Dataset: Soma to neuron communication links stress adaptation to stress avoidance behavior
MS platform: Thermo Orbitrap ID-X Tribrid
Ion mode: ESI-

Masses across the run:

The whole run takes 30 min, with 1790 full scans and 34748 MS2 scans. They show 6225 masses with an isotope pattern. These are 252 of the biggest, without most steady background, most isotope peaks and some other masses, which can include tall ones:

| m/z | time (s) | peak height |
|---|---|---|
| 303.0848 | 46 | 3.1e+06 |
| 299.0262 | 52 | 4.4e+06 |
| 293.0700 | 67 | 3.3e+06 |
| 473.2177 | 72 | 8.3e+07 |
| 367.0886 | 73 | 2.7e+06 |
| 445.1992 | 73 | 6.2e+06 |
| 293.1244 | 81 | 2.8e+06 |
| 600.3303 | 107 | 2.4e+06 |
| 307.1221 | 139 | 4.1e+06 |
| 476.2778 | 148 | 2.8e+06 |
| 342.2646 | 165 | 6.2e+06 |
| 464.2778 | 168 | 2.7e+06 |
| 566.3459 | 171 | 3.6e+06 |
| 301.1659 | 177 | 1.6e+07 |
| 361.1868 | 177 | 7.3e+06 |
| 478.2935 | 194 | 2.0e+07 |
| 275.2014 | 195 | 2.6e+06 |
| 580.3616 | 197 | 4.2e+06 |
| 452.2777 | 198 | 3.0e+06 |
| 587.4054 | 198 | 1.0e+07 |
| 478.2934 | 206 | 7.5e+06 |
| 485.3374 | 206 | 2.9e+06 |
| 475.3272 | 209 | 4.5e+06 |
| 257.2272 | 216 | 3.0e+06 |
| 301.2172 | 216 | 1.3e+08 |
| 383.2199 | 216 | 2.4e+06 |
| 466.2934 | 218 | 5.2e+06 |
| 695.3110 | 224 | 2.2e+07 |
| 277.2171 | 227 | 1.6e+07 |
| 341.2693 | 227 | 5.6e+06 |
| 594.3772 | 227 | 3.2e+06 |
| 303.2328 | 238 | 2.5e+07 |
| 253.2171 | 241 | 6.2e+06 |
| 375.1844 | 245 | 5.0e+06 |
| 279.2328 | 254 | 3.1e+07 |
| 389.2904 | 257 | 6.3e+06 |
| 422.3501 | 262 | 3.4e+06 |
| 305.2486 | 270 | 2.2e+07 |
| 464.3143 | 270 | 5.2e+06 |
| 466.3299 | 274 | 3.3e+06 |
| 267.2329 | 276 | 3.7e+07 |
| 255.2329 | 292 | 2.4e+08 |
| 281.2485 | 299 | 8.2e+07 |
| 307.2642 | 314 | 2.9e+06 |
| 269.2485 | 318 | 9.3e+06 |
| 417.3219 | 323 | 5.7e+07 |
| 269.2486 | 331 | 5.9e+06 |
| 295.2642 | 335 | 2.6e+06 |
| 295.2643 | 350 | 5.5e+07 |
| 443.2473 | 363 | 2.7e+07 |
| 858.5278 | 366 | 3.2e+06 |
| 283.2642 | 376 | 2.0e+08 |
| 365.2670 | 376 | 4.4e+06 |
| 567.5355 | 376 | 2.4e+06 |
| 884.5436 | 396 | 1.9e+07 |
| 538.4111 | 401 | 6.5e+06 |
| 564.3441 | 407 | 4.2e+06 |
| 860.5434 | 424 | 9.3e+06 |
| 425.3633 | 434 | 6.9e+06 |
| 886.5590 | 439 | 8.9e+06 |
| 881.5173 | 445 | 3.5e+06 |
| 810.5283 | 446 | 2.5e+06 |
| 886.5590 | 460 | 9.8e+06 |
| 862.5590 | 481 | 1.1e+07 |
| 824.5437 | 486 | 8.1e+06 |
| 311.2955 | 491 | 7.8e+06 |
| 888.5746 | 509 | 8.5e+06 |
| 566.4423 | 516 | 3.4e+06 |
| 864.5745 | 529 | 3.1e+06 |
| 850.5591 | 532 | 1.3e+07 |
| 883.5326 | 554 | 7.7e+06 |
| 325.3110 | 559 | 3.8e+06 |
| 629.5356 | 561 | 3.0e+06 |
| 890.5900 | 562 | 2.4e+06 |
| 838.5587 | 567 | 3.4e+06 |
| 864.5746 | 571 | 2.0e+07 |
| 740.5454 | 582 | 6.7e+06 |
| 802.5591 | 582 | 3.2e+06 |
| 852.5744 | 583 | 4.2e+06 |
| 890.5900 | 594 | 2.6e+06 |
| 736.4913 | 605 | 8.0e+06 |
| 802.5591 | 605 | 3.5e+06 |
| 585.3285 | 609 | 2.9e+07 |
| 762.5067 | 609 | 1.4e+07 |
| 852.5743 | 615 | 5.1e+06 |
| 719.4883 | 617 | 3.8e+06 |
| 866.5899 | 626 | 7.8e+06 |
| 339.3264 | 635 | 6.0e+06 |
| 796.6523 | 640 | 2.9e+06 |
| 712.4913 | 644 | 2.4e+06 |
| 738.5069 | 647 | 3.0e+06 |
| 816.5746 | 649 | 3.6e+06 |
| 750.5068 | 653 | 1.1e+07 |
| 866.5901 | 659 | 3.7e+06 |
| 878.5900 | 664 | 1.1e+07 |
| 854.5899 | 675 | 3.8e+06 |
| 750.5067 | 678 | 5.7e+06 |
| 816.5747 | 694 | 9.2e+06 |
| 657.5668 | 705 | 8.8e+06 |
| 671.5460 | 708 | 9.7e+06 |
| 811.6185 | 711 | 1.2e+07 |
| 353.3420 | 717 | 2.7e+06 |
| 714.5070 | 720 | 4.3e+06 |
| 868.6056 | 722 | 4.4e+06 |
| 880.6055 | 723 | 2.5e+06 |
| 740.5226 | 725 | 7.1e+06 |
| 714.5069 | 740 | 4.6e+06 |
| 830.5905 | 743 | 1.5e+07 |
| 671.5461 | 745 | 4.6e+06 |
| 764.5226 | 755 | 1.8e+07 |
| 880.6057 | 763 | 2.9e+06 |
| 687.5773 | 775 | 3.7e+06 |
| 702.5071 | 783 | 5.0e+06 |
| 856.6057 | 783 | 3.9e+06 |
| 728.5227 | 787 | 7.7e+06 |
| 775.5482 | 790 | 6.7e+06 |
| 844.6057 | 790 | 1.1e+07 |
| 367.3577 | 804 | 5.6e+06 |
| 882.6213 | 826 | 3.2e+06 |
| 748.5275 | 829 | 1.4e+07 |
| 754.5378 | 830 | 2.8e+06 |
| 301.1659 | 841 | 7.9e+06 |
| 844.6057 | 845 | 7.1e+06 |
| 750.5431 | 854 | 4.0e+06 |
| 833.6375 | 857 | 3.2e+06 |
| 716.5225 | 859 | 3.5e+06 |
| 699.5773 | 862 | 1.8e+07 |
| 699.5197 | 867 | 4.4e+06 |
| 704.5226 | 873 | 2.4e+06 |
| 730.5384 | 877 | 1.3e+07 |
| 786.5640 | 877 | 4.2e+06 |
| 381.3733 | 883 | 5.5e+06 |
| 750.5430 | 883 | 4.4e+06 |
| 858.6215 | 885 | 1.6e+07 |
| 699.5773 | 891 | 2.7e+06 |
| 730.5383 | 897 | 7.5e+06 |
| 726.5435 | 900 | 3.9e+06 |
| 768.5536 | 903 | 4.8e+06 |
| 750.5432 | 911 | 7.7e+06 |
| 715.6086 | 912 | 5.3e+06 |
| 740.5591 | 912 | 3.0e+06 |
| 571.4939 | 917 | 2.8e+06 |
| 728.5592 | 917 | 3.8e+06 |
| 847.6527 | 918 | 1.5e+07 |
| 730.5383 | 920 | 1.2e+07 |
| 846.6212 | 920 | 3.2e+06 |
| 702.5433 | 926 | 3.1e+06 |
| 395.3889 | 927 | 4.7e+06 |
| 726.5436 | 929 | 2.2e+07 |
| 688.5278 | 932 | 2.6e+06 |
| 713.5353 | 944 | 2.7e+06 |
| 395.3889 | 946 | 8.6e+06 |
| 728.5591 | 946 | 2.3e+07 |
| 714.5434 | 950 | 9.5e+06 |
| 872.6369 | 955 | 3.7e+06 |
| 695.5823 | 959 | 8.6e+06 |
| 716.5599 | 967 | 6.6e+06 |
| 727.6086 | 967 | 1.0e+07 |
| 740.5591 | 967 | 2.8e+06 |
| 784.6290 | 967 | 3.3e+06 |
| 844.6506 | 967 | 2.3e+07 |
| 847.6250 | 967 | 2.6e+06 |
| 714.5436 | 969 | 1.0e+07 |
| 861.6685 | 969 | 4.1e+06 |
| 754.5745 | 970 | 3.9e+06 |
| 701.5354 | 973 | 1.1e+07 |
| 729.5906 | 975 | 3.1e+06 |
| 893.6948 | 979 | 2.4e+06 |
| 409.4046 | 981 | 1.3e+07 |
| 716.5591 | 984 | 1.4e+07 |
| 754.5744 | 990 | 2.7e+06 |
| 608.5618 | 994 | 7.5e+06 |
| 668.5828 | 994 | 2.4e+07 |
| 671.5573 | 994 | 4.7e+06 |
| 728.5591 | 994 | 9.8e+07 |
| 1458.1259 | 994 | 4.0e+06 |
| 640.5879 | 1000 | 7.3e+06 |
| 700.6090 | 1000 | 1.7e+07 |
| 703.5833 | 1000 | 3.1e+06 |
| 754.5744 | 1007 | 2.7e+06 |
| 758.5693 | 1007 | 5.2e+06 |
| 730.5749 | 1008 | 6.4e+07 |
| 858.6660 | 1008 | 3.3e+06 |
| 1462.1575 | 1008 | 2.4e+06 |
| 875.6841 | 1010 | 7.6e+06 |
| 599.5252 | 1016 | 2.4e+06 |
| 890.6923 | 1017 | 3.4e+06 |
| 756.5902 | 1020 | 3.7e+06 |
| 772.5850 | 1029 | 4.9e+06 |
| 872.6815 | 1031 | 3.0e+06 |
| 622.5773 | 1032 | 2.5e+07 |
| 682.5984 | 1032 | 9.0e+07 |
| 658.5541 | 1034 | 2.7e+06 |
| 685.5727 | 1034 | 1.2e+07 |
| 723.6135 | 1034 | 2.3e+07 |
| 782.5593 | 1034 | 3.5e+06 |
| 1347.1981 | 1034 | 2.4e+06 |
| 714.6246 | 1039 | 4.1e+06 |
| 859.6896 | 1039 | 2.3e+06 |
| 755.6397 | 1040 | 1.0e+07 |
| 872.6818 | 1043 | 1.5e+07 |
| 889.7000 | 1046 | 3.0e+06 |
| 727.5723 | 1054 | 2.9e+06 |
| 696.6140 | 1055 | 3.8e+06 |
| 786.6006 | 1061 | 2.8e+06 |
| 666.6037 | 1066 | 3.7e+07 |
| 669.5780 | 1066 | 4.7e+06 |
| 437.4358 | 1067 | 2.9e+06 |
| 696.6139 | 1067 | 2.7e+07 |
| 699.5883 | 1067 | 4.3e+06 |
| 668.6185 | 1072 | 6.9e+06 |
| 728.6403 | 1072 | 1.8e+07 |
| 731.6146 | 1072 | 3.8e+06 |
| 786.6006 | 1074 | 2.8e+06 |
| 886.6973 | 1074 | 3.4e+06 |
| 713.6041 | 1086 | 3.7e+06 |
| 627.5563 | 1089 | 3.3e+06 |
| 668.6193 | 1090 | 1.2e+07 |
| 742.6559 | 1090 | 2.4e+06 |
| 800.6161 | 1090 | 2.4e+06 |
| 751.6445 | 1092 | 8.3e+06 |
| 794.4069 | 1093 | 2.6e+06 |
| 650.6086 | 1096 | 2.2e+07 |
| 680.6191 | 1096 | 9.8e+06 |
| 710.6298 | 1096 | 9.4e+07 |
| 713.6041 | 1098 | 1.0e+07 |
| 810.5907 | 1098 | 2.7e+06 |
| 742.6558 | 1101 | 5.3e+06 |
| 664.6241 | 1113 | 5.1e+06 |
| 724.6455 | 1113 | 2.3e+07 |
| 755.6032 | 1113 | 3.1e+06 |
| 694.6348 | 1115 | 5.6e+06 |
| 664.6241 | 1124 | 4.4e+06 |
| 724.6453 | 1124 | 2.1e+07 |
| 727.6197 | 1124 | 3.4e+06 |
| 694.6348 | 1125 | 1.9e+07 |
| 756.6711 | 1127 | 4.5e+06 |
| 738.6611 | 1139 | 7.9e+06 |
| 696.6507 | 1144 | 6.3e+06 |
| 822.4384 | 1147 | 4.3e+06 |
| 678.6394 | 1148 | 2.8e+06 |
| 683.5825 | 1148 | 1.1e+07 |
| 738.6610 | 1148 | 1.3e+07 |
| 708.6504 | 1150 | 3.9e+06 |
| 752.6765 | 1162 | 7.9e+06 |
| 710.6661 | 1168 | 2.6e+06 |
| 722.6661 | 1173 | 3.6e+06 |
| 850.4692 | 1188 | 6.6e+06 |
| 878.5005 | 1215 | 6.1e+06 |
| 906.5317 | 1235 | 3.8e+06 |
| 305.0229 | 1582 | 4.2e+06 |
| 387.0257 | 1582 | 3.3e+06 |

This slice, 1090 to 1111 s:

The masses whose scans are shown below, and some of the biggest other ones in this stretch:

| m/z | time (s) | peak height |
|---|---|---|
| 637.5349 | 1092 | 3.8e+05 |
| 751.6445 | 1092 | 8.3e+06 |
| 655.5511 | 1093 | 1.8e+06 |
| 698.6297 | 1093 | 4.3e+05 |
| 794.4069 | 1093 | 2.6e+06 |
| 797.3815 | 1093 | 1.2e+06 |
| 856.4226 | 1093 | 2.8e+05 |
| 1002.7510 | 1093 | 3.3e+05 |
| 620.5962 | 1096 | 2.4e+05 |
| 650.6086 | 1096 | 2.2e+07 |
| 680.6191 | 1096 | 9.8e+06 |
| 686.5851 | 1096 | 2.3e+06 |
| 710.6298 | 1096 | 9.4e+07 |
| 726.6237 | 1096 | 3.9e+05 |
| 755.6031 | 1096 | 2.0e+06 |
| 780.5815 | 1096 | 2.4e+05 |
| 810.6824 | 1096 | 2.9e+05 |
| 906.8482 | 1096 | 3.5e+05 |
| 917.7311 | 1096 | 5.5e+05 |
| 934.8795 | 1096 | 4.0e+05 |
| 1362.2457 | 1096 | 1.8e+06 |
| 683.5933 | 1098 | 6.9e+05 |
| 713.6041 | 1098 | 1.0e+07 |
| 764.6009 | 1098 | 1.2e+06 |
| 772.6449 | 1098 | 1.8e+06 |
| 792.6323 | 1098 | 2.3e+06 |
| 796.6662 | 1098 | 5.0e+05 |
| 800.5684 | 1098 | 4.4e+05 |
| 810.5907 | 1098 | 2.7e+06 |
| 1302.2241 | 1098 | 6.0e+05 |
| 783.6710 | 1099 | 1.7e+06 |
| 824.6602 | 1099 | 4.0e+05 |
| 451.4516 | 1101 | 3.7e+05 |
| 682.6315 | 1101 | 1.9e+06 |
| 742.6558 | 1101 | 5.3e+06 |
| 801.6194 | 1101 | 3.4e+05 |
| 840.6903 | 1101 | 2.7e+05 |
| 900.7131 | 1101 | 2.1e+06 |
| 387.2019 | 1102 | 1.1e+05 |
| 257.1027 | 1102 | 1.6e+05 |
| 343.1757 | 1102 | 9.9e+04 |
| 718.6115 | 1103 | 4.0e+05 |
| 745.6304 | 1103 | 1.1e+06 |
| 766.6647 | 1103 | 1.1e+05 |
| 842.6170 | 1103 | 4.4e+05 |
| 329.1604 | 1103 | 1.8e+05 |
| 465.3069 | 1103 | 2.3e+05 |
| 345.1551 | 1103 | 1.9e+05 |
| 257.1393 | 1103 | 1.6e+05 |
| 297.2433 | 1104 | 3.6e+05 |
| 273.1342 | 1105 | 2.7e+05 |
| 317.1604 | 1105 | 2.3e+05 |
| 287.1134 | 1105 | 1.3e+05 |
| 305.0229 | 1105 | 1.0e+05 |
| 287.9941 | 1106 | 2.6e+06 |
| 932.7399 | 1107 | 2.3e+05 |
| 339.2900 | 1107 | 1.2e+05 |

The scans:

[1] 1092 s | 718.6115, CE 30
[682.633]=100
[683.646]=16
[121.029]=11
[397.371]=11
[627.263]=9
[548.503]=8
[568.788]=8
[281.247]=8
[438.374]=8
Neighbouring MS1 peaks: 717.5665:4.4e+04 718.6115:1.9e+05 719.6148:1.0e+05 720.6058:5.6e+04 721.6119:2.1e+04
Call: Best ion formula, uncertain: C42H85ClNO5-. Another ion of the same compound would help confirm this.

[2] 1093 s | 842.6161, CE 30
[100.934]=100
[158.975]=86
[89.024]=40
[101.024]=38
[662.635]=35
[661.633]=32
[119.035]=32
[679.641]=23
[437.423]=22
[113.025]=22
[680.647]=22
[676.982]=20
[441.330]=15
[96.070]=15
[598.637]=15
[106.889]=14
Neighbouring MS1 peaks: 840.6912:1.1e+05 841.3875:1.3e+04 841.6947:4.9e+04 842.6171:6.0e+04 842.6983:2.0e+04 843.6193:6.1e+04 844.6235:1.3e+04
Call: No confident formula. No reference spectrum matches.

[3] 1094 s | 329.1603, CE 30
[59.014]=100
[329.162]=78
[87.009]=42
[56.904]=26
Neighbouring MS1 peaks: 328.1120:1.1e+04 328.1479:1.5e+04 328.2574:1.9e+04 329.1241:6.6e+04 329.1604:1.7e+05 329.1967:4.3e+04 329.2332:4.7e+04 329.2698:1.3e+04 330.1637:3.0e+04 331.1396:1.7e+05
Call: Best ion formula, uncertain: C16H25O7-. Confidence 0.85. The spectrum may be mixed.
Peak formulas, by exact mass:
- 59.014: C2H3O2-
- 87.009: C3H3O3-
- 329.162: C16H25O7- (precursor)

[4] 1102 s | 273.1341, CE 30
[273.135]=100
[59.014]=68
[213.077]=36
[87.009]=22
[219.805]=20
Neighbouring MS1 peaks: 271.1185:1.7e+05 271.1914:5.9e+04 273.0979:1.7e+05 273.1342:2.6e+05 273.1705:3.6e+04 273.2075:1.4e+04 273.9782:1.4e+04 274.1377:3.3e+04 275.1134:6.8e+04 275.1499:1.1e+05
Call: The ion is C13H21O6-. Confidence 0.94.
Peak formulas, by exact mass:
- 59.014: C2H3O2-
- 87.009: C3H3O3-
- 213.077: C10H13O5-
- 273.135: C13H21O6- (precursor)

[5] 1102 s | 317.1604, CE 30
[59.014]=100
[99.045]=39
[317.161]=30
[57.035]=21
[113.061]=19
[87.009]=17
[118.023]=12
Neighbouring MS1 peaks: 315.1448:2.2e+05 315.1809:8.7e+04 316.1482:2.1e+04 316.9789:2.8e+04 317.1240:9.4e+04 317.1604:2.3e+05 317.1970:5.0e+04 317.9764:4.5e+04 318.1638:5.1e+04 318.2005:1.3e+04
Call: The ion is C15H25O7-. Confidence 0.92.
Peak formulas, by exact mass:
- 57.035: C3H5O-
- 59.014: C2H3O2-
- 87.009: C3H3O3-
- 99.045: C5H7O2-
- 113.061: C6H9O2-
- 317.161: C15H25O7- (precursor)

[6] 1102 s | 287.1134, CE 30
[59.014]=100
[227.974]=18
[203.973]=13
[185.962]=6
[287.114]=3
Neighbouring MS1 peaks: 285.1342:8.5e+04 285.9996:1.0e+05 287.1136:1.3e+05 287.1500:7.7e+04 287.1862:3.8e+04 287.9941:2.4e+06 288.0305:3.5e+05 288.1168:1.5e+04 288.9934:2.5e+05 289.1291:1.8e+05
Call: Best ion formula, uncertain: C13H19O7-. Confidence 0.56.
Peak formulas, by exact mass:
- 59.014: C2H3O2-
- 287.114: C13H19O7- (precursor)

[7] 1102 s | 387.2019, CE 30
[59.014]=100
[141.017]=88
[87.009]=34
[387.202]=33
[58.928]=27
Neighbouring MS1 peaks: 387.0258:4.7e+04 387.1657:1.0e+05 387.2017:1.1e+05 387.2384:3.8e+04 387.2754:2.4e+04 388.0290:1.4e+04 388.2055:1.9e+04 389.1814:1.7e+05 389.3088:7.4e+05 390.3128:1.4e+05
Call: Best ion formula, uncertain: C19H31O8-. Confidence 0.57. The spectrum may be mixed.
Peak formulas, by exact mass:
- 59.014: C2H3O2-
- 87.009: C3H3O3-
- 387.202: C19H31O8- (precursor)

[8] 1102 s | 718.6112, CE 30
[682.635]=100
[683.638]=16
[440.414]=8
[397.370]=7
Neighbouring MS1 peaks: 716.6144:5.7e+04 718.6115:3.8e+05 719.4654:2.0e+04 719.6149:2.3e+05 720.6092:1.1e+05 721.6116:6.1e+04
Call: [M+Cl]- of Cer 42:0;O4, C42H85NO5. Confidence 0.98.
Peak formulas, by exact mass:
- 397.370: C25H49O3-
- 682.635: C42H84NO5-

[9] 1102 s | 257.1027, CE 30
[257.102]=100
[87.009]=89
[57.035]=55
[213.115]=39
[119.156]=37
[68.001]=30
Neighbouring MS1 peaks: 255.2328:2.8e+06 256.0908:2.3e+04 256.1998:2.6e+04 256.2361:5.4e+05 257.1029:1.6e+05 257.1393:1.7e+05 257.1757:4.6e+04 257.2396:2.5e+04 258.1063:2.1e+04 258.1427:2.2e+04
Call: The ion is C12H17O6-. Confidence 0.96.
Peak formulas, by exact mass:
- 57.035: C3H5O-
- 87.009: C3H3O3-
- 257.102: C12H17O6- (precursor)

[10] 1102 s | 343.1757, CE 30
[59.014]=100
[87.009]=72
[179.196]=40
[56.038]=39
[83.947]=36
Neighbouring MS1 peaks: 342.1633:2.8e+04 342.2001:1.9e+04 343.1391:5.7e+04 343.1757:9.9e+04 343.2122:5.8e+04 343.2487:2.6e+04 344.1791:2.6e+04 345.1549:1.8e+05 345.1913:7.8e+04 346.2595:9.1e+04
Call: Best ion formula, uncertain: C17H27O7-. Confidence 0.89. The spectrum may be mixed.
Peak formulas, by exact mass:
- 59.014: C2H3O2-
- 87.009: C3H3O3-

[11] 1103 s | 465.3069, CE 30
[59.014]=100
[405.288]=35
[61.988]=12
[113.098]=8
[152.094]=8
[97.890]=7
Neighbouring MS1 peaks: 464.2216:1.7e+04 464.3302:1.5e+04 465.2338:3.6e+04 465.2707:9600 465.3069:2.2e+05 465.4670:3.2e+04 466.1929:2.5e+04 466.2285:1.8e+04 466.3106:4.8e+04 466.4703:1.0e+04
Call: No confident formula. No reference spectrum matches.

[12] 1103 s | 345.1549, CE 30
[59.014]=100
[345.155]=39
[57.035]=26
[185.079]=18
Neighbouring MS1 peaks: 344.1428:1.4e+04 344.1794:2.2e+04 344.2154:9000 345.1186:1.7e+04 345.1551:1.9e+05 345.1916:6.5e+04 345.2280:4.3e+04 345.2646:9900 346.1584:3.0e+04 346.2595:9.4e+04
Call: The ion is C16H25O8-. Confidence 0.90.
Peak formulas, by exact mass:
- 57.035: C3H5O-
- 59.014: C2H3O2-
- 345.155: C16H25O8- (precursor)

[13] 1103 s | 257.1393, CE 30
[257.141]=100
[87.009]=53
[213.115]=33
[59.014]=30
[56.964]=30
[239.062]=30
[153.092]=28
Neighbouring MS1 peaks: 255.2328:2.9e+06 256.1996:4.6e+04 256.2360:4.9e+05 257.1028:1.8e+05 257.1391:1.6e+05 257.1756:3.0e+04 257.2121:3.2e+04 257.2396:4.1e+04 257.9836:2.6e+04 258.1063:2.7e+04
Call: The ion is C13H21O5-. Confidence 0.98.
Peak formulas, by exact mass:
- 59.014: C2H3O2-
- 87.009: C3H3O3-
- 153.092: C9H13O2-
- 257.141: C13H21O5- (precursor)

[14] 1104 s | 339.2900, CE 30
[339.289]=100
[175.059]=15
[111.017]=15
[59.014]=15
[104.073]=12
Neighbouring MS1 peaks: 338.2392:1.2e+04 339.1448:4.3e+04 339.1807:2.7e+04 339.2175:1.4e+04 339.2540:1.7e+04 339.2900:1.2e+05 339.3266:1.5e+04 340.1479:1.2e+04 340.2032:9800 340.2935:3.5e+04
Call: Best ion formula, uncertain: C21H39O3-. This scan alone may not settle the call.

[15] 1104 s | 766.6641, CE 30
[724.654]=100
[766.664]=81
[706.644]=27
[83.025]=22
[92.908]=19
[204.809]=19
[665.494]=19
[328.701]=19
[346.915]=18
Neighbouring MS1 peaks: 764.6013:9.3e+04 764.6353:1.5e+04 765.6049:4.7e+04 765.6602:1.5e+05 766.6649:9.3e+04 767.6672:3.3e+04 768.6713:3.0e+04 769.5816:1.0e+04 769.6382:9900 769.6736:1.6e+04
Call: Losses from the precursor: C2H2O to 724.654, C2H4O2 to 706.644. No confident formula. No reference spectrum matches.

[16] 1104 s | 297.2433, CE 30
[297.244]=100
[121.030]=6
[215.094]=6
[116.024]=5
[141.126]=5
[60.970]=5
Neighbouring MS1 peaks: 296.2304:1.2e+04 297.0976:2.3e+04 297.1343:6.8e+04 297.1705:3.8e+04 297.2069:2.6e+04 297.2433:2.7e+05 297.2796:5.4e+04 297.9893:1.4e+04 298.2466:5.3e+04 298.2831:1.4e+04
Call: Best ion formula, uncertain: C18H33O3-. This scan alone may not settle the call.

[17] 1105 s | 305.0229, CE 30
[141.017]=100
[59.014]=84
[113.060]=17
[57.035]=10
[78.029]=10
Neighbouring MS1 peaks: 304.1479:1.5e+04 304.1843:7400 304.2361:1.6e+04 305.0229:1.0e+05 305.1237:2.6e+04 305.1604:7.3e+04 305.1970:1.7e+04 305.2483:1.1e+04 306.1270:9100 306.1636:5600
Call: Reads as salt cluster ion (C8H12O8Na3-). Confidence 0.97. The spectrum may be mixed.

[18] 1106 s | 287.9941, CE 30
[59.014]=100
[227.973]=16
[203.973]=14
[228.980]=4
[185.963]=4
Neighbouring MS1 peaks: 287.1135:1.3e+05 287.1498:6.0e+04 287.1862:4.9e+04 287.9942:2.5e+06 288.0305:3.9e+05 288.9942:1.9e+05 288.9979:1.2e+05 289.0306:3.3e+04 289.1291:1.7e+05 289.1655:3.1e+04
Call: Losses from the precursor: C2H4O2 to 227.973. Tentative formulas, best first: C8H8N3O5P2- 0.41. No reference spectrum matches.

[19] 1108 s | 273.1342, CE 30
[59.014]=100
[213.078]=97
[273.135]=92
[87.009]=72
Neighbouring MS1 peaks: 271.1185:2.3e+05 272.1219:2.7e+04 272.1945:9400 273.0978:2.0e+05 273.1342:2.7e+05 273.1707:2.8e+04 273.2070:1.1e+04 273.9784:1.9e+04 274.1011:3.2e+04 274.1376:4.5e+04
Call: The ion is C13H21O6-. Confidence 0.99.
Peak formulas, by exact mass:
- 59.014: C2H3O2-
- 87.009: C3H3O3-
- 213.078: C10H13O5-
- 273.135: C13H21O6- (precursor)

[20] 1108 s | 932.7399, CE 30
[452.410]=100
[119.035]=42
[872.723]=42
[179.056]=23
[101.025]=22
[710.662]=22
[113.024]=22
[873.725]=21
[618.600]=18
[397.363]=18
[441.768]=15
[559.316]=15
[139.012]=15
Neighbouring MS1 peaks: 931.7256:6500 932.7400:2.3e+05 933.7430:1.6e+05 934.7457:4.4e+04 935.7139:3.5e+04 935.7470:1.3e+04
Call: Ion C52H102NO12-, likely [M+CH3COO]- of C50H99NO10; structure open. Confidence 0.93.
Peak formulas, by exact mass:
- 101.025: C4H5O3-
- 113.024: C5H5O3-
- 119.035: C4H7O4-
- 179.056: C6H11O6-
- 452.410: C28H54NO3-

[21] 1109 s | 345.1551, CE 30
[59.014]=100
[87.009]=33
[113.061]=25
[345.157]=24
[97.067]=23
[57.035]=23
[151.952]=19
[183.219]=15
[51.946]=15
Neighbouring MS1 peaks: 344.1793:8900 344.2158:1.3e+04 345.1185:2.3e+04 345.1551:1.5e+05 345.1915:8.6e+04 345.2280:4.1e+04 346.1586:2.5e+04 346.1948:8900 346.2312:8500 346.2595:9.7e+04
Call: The ion is C16H25O8-. Confidence 0.97.
Peak formulas, by exact mass:
- 57.035: C3H5O-
- 59.014: C2H3O2-
- 87.009: C3H3O3-
- 97.067: C6H9O-
- 113.061: C6H9O2-
- 345.157: C16H25O8- (precursor)

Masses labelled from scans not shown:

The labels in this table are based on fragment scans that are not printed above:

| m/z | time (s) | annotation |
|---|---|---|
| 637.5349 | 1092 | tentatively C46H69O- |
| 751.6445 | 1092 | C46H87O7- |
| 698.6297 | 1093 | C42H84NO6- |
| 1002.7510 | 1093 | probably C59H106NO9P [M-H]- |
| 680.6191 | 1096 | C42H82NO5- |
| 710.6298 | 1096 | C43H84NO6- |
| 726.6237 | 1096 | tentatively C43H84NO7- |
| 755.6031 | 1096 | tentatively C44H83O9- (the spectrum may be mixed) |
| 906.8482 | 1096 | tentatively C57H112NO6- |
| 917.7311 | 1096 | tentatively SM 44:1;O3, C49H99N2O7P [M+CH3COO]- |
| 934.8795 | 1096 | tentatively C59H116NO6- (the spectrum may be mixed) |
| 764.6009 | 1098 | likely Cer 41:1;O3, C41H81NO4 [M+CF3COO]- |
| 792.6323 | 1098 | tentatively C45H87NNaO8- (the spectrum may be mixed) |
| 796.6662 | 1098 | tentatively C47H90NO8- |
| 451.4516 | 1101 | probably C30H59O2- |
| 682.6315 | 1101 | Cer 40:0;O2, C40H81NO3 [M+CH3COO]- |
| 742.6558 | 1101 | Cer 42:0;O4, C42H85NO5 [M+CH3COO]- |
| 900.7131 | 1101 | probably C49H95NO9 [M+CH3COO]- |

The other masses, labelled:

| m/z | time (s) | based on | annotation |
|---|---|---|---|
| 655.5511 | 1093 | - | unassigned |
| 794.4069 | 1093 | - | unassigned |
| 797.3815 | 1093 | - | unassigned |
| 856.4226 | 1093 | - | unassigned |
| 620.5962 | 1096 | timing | probably [M-H]- of the molecule that gives 680.6191 (C40H79NO3) |
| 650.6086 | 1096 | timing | probably [M-H]- of the molecule that gives 764.6009 (likely Cer 41:1;O3) |
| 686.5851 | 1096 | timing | probably [M+Cl]- of the molecule that gives 764.6009 (likely Cer 41:1;O3) |
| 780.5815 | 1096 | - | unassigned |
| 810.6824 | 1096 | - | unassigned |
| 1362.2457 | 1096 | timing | probably [2M-H]- of the molecule that gives 726.6237 (tentatively C42H83NO5) |
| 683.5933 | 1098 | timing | probably [M+NO3]- of the molecule that gives 680.6191 (C40H79NO3) |
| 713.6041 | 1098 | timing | probably [M+NO3]- of the molecule that gives 764.6009 (likely Cer 41:1;O3) |
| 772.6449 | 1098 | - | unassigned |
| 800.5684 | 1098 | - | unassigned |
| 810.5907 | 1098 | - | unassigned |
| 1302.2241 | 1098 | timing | probably [2M-H]- of the molecule that gives 764.6009 (likely Cer 41:1;O3) |
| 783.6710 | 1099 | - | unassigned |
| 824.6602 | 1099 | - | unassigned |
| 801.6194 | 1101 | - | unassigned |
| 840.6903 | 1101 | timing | probably [M-H]- of the molecule that gives 900.7131 (C49H95NO9) |
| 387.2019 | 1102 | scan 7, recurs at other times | tentatively C19H31O8- (the spectrum may be mixed) (perhaps background, or a peak's tail) |
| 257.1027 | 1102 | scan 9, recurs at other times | C12H17O6- (perhaps background, or a peak's tail) |
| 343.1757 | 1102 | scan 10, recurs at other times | tentatively C17H27O7- (the spectrum may be mixed) (perhaps background, or a peak's tail) |
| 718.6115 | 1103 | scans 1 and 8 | Cer 42:0;O4, C42H85NO5 [M+Cl]- |
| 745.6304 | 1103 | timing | probably [M+NO3]- of the molecule that gives 718.6115 (Cer 42:0;O4) |
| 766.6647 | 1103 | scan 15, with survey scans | probably an isotope peak of 765.6605 |
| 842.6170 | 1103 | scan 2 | unassigned |
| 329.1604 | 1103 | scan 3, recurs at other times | tentatively C16H25O7- (the spectrum may be mixed) (perhaps background, or a peak's tail) |
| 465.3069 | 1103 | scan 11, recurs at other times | unassigned (perhaps background, or a peak's tail) |
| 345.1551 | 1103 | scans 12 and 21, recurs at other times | C16H25O8- (perhaps background, or a peak's tail) |
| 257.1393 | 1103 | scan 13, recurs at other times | C13H21O5- (perhaps background, or a peak's tail) |
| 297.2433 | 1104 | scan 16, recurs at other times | tentatively C18H33O3- (perhaps background, or a peak's tail) |
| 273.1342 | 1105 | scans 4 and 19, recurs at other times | C13H21O6- (perhaps background, or a peak's tail) |
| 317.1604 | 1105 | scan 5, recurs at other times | C15H25O7- (perhaps background, or a peak's tail) |
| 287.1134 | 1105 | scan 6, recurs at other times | tentatively C13H19O7- (perhaps background, or a peak's tail) |
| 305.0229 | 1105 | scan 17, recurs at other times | probably a salt cluster ion (perhaps background, or a peak's tail) |
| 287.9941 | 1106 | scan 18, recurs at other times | unassigned (perhaps background, or a peak's tail) |
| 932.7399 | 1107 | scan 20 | probably C50H99NO10 [M+CH3COO]- |
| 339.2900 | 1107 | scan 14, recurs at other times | tentatively C21H39O3- (perhaps background, or a peak's tail) |

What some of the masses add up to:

- At 1096 s, 3 masses probably come from one molecule, C40H79NO3: 680.6191 [M+CH3COO]-, 620.5962 [M-H]- and 683.5933 [M+NO3]-.
- At 1096 s, 2 masses probably come from one molecule, C42H83NO5: 726.6237 [M+HCOO]- and 1362.2457 [2M-H]-.
- At 1098 s, 5 masses probably come from one molecule, likely Cer 41:1;O3 (C41H81NO4): 764.6009 [M+CF3COO]-, 650.6086 [M-H]-, 686.5851 [M+Cl]-, 713.6041 [M+NO3]- and 1302.2241 [2M-H]-.
- At 1101 s, 2 masses probably come from one molecule, C49H95NO9: 900.7131 [M+CH3COO]- and 840.6903 [M-H]-.
- At 1103 s, 2 masses probably come from one molecule, Cer 42:0;O4 (C42H85NO5): 718.6115 [M+Cl]- and 745.6304 [M+NO3]-.